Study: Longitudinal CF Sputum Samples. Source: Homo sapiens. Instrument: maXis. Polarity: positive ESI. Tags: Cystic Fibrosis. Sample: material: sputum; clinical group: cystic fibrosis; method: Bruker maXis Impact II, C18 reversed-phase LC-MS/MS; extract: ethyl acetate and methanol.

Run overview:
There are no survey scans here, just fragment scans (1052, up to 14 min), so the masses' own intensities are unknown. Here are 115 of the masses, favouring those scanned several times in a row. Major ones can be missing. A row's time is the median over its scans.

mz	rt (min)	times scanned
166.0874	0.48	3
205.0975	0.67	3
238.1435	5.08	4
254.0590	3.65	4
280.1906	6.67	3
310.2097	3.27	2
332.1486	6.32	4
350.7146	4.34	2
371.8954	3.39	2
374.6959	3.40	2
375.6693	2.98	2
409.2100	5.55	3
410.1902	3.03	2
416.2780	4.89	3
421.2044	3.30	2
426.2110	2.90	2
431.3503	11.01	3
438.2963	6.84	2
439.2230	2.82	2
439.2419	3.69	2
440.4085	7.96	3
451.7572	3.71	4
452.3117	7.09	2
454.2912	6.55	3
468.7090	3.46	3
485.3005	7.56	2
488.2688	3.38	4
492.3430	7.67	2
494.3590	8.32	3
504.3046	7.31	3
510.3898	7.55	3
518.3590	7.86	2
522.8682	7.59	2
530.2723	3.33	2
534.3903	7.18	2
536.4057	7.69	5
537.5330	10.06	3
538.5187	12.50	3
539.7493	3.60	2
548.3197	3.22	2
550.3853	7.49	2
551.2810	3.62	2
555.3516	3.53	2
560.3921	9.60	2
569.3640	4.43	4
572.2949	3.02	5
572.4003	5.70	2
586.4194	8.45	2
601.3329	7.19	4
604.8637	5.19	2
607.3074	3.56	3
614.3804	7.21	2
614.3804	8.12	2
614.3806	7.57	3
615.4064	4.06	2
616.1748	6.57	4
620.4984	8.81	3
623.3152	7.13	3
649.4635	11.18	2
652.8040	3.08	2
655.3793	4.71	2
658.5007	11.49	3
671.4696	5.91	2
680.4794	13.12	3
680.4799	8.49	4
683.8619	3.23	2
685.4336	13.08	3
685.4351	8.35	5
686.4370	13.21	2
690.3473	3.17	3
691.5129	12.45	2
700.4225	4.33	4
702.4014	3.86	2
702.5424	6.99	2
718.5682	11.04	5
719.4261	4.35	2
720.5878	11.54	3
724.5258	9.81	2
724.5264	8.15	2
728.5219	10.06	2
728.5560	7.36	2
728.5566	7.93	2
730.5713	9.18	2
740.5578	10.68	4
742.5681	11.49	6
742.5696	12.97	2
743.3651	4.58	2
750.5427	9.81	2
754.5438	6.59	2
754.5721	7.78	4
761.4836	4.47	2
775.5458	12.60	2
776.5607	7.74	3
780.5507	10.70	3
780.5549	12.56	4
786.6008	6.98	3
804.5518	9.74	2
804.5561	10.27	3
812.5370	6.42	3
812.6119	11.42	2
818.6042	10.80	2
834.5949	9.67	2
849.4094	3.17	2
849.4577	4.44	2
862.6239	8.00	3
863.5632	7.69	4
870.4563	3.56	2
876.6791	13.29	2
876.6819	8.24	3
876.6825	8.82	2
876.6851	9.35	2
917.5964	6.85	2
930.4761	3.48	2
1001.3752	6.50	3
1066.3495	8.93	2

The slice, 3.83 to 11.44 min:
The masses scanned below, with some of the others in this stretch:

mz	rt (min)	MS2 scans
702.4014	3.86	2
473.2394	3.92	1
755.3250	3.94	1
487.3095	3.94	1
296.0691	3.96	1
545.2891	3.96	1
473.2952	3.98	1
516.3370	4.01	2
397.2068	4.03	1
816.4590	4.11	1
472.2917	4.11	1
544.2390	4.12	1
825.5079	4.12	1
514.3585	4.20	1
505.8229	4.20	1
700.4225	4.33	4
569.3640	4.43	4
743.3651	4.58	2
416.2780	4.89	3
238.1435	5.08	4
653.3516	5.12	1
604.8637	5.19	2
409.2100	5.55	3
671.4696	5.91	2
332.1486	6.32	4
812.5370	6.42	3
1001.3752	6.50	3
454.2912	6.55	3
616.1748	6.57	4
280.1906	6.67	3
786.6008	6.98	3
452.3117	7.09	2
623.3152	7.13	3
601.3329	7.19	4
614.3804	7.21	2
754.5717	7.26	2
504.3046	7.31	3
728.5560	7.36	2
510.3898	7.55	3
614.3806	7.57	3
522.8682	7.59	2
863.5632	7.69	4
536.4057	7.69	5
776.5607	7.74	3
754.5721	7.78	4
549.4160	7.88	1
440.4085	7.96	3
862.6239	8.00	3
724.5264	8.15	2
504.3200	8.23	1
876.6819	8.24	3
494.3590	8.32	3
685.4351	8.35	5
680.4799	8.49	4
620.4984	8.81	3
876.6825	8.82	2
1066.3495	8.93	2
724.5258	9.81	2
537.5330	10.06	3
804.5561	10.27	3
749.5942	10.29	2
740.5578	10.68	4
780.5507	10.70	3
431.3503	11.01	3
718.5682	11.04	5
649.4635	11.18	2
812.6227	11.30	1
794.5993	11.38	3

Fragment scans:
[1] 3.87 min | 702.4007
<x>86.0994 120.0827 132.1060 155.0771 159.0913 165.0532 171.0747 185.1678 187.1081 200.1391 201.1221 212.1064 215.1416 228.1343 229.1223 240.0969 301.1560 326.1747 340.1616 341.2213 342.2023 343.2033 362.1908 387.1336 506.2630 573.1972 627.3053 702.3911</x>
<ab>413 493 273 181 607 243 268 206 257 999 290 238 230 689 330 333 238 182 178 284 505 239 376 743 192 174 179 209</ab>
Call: C31H56N7O11+; most likely C31H55N7O11 as [M+H]+. No structure assigned. This scan alone may not settle the call. (p = 0.85)

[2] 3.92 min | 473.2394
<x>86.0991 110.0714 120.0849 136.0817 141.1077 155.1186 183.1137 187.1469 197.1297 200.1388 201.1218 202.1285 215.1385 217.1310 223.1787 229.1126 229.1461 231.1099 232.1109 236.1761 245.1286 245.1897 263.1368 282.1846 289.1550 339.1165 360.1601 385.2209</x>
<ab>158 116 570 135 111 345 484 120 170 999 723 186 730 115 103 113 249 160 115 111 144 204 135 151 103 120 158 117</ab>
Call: Tentative composition C24H33N4O6+. This scan alone may not settle the call.

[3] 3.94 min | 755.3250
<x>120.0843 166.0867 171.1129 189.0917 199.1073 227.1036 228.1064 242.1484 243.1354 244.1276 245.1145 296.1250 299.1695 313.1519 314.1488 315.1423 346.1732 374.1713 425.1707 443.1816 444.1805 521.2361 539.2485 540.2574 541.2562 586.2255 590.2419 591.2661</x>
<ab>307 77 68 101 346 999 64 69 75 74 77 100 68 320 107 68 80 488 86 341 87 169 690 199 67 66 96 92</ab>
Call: C36H47N6O12+; most likely C36H46N6O12 as [M+H]+. No structure assigned. (p = 0.92).
Structure candidates for C36H46N6O12 [M+H]+, most likely first: NC(CO)C(=O)NC(CCC(=O)O)C(=O)N1CCCC1C(=O)NC(CCC(=O)O)C(=O)NC(Cc1ccccc1)C(=O)NC(Cc1ccccc1)C(=O)O (in silico): 0.11 | something else: 0.89

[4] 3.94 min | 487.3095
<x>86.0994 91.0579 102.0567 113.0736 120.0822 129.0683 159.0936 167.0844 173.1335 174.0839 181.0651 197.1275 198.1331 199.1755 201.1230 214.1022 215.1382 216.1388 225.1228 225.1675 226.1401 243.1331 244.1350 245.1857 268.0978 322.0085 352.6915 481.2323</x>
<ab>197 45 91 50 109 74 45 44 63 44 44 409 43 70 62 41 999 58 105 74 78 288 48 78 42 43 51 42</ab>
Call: Tentative composition C23H43N4O7+. This scan alone may not settle the call.

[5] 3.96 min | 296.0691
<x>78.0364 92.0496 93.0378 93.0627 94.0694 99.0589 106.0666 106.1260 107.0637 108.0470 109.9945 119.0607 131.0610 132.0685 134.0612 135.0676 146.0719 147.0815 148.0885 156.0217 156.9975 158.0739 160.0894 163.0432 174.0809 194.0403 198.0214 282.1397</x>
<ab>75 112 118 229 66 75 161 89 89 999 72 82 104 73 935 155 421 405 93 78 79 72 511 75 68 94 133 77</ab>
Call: Tentatively Acetyl-sulfamethoxazole, CC(=O)Nc1ccc(S(=O)(=O)Nc2cc(C)on2)cc1 (C12H13N3O4S, [M+H]+). (p = 0.58).
Structure candidates for C12H13N3O4S [M+H]+, most likely first: Acetyl-sulfamethoxazole, CC(=O)Nc1ccc(S(=O)(=O)Nc2cc(C)on2)cc1: 0.58 | something else: 0.42

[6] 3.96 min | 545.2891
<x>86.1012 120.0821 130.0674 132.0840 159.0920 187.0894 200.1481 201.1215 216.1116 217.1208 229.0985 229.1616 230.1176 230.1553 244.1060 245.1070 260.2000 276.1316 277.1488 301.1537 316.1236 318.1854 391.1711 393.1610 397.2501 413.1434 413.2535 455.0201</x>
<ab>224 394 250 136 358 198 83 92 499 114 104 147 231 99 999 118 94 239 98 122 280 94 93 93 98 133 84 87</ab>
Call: Low-mass fragments fit 159.0920 C10H11N2+, 120.0821 C8H10N+. Formula: undetermined. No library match.

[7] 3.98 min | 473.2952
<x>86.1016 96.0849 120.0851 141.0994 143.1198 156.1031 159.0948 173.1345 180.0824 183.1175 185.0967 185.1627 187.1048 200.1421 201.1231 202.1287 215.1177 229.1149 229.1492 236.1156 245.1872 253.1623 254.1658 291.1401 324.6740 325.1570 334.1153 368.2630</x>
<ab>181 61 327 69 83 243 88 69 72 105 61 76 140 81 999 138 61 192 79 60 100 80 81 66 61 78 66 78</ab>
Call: Tentative composition C22H41N4O7+. May be an in-source fragment. (p = 0.59)

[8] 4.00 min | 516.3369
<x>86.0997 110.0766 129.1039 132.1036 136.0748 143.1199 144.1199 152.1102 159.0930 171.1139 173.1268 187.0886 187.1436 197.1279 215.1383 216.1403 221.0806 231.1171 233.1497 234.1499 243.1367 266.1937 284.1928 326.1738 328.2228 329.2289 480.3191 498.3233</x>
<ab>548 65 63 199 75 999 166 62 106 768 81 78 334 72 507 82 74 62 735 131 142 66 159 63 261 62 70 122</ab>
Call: C24H46N5O7+; most likely C24H45N5O7 as [M+H]+. No structure assigned. (p = 0.94) Class: Carboxylic acids and derivatives.

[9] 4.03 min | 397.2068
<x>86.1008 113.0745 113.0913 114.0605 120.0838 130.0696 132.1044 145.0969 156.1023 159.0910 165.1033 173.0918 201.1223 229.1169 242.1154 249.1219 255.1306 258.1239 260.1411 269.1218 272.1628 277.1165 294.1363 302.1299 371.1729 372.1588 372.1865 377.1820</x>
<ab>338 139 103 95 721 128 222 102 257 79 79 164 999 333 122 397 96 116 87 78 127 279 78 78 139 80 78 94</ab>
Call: Tentative composition C18H29N4O6+. This scan alone may not settle the call.

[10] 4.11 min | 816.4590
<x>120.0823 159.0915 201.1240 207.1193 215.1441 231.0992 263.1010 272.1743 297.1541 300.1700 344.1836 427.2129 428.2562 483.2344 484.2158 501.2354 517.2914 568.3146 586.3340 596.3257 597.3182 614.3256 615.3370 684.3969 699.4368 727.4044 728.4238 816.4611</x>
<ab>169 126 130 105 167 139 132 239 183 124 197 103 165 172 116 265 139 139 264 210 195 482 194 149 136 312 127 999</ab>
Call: Low-mass fragments fit 159.0915 C10H11N2+. Formula: undetermined. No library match.

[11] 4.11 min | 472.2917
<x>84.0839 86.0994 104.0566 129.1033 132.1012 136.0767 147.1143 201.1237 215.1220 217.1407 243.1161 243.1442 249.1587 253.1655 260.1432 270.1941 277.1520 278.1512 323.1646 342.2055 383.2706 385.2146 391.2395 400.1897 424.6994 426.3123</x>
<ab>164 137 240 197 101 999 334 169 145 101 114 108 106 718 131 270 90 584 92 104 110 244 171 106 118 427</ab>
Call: Low-mass fragments fit 136.0767 C8H10NO+, 129.1033 C6H13N2O+. Formula: undetermined. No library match.

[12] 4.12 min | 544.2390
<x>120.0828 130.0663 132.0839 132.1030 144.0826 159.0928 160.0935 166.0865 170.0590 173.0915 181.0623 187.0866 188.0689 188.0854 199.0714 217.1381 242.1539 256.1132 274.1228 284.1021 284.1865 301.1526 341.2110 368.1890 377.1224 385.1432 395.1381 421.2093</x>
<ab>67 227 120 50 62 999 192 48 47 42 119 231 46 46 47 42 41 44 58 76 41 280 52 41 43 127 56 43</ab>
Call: C26H34N5O8+; most likely C26H33N5O8 as [M+H]+. No structure assigned. (p = 0.71)

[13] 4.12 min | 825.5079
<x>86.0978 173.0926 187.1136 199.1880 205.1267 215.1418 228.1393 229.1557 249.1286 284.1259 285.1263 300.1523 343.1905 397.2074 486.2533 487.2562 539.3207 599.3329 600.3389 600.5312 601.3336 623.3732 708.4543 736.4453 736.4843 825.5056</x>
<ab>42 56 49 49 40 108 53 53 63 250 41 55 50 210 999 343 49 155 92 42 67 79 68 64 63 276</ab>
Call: Tentative composition C39H69N8O11+. This scan alone may not settle the call. (p = 0.73)

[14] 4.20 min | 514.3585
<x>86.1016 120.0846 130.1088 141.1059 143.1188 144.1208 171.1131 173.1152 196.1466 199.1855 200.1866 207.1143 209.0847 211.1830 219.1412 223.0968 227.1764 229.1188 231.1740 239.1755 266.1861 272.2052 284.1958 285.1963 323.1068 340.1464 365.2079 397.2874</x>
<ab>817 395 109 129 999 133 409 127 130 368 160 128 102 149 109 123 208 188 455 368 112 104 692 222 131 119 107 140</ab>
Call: Tentative composition C25H48N5O6+. (p = 0.57).
Structure candidates for C25H47N5O6 [M+H]+, most likely first: CCC(C)C(NC(=O)CNC(=O)C(N)CC(C)C)C(=O)NC(C(=O)NC(C(=O)O)C(C)C)C(C)CC (in silico): 0.05 | CC(C)CC(N)C(=O)NC(CC(C)C)C(=O)NC(C(=O)NC(C)C(=O)NC(C(=O)O)C(C)C)C(C)C: 0.04 | CCC(C)C(NC(=O)CN)C(=O)NC(CC(C)C)C(=O)NC(CC(C)C)C(=O)NC(C(=O)O)C(C)C (in silico): 0.03 | something else: 0.88

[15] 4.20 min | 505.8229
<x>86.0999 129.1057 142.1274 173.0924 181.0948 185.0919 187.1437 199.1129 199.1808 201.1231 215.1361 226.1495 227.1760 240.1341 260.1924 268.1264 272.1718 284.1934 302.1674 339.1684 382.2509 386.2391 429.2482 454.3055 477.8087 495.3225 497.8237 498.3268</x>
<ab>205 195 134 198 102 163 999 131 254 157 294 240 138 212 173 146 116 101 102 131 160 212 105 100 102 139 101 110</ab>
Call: Low-mass fragments fit 173.0924 C7H13N2O3+. Formula: undetermined. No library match.

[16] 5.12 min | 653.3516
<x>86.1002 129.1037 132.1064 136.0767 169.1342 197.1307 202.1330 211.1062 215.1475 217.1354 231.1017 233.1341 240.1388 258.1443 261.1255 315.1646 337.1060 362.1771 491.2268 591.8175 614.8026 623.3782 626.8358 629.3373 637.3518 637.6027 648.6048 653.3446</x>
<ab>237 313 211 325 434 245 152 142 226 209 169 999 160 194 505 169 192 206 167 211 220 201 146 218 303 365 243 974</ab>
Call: Low-mass fragments fit 136.0767 C8H10NO+, 129.1037 C6H13N2O+. Formula: undetermined. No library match.

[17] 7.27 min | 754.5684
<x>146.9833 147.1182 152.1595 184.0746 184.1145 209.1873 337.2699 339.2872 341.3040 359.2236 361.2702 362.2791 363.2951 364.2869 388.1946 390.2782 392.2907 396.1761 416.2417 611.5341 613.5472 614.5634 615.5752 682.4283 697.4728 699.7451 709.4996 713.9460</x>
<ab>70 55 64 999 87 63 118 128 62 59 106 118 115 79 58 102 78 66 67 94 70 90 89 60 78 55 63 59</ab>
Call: Tentative composition C43H81NO7P+. This scan alone may not settle the call. (p = 0.88)

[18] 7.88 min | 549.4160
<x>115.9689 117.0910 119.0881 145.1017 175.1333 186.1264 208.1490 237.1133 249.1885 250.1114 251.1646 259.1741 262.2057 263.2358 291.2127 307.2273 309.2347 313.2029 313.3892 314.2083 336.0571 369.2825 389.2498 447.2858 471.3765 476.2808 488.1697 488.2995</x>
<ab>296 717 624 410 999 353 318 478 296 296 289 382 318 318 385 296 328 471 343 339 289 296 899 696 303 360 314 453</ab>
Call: Low-mass fragments fit 145.1017 C11H13+. Formula: undetermined. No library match.

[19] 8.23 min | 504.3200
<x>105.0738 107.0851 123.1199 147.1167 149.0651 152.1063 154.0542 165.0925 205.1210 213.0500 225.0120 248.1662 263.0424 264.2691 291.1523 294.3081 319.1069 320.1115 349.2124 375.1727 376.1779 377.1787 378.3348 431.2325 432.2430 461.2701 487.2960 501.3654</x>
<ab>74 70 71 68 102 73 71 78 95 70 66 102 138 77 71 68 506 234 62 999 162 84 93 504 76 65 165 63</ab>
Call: Composition C31H42N3O3+; not identified further. (p = 0.91)

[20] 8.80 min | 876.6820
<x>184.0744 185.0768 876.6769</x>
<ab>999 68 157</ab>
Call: [M+H]+ of PC O-44:6, C52H94NO7P. (p = 0.91)

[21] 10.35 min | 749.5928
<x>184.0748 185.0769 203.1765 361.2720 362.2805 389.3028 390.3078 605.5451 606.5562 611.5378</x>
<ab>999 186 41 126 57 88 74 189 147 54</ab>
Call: Tentatively the lipid SM 39:4;O2 (C44H83N2O6P, [M+H-H2O]+). (p = 0.58)

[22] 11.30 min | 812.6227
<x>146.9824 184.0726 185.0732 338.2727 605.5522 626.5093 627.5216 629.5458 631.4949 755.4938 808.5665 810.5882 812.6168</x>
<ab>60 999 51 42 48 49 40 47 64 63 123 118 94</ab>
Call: Tentative composition C45H87N3O7P+. Another ion of the same compound would help confirm this. (p = 0.52)

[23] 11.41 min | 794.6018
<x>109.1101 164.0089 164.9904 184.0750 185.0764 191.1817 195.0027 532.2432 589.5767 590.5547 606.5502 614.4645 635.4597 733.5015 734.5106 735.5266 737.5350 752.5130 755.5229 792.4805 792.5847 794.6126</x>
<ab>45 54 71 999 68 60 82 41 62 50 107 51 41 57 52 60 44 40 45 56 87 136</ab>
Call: Composition C44H86NNaO7P+; not identified further. Another ion of the same compound would help confirm this. (p = 0.96)

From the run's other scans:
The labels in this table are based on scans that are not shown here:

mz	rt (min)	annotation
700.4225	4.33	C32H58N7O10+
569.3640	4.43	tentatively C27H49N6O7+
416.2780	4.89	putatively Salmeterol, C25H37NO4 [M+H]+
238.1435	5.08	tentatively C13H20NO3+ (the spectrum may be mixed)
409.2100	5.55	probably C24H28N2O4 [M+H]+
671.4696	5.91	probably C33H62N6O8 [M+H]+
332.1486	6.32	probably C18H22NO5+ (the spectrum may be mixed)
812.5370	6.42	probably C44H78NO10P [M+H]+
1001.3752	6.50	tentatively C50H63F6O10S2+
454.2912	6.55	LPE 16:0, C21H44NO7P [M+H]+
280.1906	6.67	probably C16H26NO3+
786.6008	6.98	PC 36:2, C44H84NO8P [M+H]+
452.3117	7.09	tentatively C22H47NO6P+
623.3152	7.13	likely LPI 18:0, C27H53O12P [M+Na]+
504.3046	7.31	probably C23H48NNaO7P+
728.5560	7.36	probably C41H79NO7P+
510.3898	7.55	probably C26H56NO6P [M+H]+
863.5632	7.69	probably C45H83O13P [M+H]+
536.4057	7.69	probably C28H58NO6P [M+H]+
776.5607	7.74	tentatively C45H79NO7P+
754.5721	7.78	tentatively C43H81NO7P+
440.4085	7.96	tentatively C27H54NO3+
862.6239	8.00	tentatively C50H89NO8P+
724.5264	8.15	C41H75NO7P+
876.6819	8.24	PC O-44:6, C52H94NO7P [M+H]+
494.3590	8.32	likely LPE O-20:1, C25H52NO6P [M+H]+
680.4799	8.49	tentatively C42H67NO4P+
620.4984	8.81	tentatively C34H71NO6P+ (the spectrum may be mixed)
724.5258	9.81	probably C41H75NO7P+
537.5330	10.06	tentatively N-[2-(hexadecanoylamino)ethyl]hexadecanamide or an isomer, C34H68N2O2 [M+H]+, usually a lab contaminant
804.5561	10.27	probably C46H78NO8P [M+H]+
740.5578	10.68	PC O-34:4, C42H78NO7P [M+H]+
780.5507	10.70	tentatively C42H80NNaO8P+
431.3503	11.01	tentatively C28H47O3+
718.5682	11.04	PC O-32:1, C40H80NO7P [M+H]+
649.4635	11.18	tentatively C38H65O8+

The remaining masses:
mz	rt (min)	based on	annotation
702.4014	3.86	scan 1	probably C31H55N7O11 [M+H]+
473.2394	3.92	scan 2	tentatively C24H33N4O6+
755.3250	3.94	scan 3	probably C36H46N6O12 [M+H]+
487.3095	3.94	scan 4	tentatively C23H43N4O7+
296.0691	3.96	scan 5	tentatively Acetyl-sulfamethoxazole, C12H13N3O4S [M+H]+
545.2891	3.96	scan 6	not assigned
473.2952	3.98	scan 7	tentatively C22H41N4O7+
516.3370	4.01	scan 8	probably C24H45N5O7 [M+H]+
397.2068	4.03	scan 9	tentatively C18H29N4O6+
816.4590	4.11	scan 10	not assigned
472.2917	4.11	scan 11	not assigned
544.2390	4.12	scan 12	probably C26H33N5O8 [M+H]+
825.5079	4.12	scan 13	tentatively C39H69N8O11+
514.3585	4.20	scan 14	tentatively C25H48N5O6+
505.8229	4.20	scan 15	not assigned
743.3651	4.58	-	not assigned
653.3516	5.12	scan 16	not assigned
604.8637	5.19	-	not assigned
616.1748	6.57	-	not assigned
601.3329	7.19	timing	probably [M+H]+ of the molecule that gives 623.3152 (likely LPI 18:0)
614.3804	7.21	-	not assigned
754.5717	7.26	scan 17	tentatively C43H81NO7P+
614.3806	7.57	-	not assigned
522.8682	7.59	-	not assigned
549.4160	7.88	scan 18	not assigned
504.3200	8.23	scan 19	C31H42N3O3+
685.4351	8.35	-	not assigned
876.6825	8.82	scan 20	PC O-44:6, C52H94NO7P [M+H]+
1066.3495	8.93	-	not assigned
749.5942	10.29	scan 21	tentatively SM 39:4;O2, C44H83N2O6P [M+H-H2O]+
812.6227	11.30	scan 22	tentatively C45H87N3O7P+
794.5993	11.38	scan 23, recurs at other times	probably C44H86NNaO7P+ (perhaps background, or a peak's tail)

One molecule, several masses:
- At 7.13 min, 2 masses probably come from one molecule, likely LPI 18:0 (C27H53O12P): 623.3152 [M+Na]+ and 601.3329 [M+H]+.